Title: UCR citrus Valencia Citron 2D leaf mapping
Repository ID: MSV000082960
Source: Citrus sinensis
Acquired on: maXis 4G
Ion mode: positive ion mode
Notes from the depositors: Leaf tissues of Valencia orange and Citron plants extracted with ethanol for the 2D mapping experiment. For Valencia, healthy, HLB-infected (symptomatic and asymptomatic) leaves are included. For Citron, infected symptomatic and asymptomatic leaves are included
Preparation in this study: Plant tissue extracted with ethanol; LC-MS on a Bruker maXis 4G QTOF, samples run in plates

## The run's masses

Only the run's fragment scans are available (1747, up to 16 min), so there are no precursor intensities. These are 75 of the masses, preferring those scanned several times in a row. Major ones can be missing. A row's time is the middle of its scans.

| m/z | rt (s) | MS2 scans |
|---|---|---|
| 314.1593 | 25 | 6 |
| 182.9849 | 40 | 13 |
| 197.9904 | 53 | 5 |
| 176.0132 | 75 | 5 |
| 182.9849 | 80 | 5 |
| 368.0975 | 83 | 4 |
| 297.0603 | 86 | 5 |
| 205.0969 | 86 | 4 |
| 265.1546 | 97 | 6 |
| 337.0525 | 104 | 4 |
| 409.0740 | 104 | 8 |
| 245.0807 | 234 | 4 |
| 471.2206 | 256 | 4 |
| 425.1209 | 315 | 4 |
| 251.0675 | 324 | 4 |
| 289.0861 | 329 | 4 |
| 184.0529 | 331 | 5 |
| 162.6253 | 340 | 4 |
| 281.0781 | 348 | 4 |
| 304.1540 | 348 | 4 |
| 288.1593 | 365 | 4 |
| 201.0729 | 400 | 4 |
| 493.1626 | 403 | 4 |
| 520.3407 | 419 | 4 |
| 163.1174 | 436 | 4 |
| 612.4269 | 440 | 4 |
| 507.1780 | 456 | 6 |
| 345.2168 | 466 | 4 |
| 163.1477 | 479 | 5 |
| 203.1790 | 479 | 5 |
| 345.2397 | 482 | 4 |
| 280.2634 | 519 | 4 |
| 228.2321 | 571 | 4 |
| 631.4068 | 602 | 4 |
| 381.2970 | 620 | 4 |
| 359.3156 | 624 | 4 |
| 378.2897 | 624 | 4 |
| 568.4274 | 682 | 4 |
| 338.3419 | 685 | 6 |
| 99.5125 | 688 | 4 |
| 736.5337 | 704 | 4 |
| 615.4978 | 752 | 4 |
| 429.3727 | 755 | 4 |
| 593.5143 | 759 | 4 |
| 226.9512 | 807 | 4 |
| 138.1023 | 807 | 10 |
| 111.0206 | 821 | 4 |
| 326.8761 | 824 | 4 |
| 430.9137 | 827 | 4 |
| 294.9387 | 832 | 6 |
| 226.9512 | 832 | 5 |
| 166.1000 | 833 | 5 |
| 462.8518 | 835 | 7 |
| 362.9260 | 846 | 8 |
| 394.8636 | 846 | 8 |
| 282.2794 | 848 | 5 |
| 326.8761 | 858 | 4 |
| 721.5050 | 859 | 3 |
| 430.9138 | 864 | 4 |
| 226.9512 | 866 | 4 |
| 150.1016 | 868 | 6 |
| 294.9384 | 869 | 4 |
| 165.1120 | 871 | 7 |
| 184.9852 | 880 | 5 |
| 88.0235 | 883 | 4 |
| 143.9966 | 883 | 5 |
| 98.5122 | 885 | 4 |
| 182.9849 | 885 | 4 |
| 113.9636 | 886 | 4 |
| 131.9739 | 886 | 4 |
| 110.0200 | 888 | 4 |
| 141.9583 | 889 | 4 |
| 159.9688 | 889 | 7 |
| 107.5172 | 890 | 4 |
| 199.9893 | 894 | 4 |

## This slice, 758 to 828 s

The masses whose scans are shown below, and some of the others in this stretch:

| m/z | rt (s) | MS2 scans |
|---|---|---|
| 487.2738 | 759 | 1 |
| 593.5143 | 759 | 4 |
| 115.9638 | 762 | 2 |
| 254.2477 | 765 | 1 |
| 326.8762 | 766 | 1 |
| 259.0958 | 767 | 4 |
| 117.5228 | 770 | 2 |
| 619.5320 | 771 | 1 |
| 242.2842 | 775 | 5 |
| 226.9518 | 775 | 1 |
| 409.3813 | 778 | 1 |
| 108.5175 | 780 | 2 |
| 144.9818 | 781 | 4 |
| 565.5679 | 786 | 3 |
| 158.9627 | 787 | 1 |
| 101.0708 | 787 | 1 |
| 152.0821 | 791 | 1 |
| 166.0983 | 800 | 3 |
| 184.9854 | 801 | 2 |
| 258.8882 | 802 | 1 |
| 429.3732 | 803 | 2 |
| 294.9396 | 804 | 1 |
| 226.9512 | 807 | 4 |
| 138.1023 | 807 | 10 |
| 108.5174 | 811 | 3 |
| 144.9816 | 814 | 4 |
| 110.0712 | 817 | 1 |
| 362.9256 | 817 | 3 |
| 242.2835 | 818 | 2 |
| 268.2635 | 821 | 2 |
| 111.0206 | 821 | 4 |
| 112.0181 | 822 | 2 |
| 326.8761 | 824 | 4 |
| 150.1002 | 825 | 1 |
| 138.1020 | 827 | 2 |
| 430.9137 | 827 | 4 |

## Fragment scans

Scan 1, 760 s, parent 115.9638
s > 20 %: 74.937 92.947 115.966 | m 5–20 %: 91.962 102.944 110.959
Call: Likely inorganic or metal-containing ion. (p = 0.80)

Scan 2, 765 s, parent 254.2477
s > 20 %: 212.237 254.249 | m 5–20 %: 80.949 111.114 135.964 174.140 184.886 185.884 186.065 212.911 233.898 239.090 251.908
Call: Best ion formula, uncertain: C16H32NO+.

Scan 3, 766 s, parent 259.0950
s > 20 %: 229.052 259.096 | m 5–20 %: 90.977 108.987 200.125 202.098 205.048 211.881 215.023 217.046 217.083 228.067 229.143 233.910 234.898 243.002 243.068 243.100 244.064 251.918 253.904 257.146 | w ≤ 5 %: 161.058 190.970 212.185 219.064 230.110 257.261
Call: Composition C15H15O4+; not identified further. A better scan would help confirm this.

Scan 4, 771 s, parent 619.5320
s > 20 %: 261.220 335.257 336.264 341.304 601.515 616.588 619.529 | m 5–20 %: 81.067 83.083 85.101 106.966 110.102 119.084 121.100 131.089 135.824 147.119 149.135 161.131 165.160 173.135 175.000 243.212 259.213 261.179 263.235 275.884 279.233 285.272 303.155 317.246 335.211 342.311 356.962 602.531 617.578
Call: Best ion formula, uncertain: C39H71O5+.
Annotated peaks: 85.101 = C6H13+ | 119.084 = C9H11+ | 121.100 = C9H13+ | 243.212 = C18H27+ | 261.220 = C18H29O+ | 263.235 = C18H31O+ | 279.233 = C18H31O2+ | 317.246 = C21H33O2+ | 335.257 = C21H35O3+ | 341.304 = C21H41O3+ | 601.515 = C39H69O4+ (loss of H2O) | 619.529 = C39H71O5+ (precursor)

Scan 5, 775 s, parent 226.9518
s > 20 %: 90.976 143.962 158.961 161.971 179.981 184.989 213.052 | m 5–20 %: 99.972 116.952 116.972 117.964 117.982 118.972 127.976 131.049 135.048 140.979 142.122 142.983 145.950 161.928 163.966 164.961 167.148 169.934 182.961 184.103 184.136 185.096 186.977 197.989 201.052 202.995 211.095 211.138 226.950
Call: Likely salt cluster ion. (p = 0.80)

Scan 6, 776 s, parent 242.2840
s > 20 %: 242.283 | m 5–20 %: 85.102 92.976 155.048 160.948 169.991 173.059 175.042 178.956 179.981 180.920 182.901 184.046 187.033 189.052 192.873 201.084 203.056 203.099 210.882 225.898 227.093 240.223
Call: Best ion formula, uncertain: C16H36N+.

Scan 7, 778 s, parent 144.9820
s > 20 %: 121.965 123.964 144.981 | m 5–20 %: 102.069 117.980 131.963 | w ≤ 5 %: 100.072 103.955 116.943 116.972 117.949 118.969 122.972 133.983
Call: Likely inorganic or metal-containing ion. (p = 0.80)

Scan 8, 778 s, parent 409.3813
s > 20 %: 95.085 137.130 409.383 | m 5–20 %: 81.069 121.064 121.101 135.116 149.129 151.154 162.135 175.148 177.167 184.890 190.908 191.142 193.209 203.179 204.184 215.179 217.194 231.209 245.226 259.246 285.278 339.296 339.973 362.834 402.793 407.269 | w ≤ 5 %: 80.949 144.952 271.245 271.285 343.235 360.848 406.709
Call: Composition C30H49+; not identified further. A better scan would help confirm this.

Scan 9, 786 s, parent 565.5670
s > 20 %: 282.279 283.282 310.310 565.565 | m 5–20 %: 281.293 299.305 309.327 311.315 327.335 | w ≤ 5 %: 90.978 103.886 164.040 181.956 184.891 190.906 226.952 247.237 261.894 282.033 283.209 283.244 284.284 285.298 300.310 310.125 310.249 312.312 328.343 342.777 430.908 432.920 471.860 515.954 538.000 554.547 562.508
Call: Likely N-[2-(hexadecanoylamino)ethyl]octadecanamide, CCCCCCCCCCCCCCCCCC(=O)NCCNC(=O)CCCCCCCCCCCCCCC or a close isomer (C36H72N2O2, [M+H]+). (p = 0.72).
Annotated peaks: 281.293 = C18H37N2+ | 282.279 = C18H36NO+ | 283.244 = C21H31+ | 299.305 = C18H39N2O+ | 309.327 = C20H41N2+ | 310.310 = C20H40NO+ | 327.335 = C20H43N2O+ | 565.565 = C36H73N2O2+ (precursor)

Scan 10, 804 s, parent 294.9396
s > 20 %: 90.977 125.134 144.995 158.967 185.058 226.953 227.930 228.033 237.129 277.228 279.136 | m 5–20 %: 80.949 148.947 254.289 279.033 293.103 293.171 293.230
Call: Likely salt cluster ion. A better scan would help confirm this. (p = 0.94)

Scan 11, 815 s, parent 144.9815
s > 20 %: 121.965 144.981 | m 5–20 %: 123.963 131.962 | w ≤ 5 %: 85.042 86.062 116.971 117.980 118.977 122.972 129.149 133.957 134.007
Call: Likely inorganic or metal-containing ion. (p = 0.80)

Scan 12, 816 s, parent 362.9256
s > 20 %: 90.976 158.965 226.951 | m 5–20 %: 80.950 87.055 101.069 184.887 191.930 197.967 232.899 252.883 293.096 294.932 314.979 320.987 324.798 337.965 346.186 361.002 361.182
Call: Likely salt cluster ion. (p = 0.80)

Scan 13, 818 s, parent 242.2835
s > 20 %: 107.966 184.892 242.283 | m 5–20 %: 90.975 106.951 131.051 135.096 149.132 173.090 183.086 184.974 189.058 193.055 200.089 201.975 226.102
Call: Best ion formula, uncertain: C16H36N+. A better scan would help confirm this.

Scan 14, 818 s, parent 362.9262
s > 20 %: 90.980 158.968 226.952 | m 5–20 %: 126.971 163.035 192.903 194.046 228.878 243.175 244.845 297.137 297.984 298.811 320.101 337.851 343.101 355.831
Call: Likely salt cluster ion. (p = 0.80)

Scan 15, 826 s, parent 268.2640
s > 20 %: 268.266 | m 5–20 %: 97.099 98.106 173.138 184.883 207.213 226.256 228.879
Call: Best ion formula, uncertain: C17H34NO+. A better scan would help confirm this.

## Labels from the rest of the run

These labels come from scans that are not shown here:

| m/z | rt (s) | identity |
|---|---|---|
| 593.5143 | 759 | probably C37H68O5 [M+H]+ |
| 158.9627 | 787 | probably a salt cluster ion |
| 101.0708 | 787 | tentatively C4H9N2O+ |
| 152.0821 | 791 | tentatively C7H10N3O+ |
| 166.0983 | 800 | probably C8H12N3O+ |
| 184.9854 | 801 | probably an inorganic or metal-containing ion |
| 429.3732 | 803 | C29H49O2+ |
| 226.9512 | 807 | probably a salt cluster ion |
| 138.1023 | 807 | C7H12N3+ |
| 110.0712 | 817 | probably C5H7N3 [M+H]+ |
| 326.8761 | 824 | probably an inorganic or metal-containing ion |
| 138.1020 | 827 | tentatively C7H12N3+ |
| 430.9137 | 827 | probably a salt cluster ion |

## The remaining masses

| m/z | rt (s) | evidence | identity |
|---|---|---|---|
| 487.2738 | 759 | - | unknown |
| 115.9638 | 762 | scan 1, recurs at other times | probably an inorganic or metal-containing ion (perhaps background, or a peak's tail) |
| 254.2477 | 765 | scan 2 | tentatively C16H32NO+ |
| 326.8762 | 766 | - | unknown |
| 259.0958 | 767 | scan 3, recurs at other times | probably C15H15O4+ (perhaps background, or a peak's tail) |
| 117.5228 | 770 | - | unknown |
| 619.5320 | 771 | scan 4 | tentatively C39H71O5+ |
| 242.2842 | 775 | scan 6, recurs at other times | tentatively C16H36N+ (perhaps background, or a peak's tail) |
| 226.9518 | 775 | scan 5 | probably a salt cluster ion |
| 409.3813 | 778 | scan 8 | probably C30H49+ |
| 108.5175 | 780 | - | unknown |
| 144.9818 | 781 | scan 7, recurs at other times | probably an inorganic or metal-containing ion (perhaps background, or a peak's tail) |
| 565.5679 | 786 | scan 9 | likely N-[2-(hexadecanoylamino)ethyl]octadecanamide or an isomer, C36H72N2O2 [M+H]+, usually a lab contaminant |
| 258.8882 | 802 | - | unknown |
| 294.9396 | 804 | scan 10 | probably a salt cluster ion |
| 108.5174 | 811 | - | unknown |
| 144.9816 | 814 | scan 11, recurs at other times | probably an inorganic or metal-containing ion (perhaps background, or a peak's tail) |
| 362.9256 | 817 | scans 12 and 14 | probably a salt cluster ion |
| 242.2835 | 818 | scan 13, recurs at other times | tentatively C16H36N+ (perhaps background, or a peak's tail) |
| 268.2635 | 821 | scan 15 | tentatively C17H34NO+ |
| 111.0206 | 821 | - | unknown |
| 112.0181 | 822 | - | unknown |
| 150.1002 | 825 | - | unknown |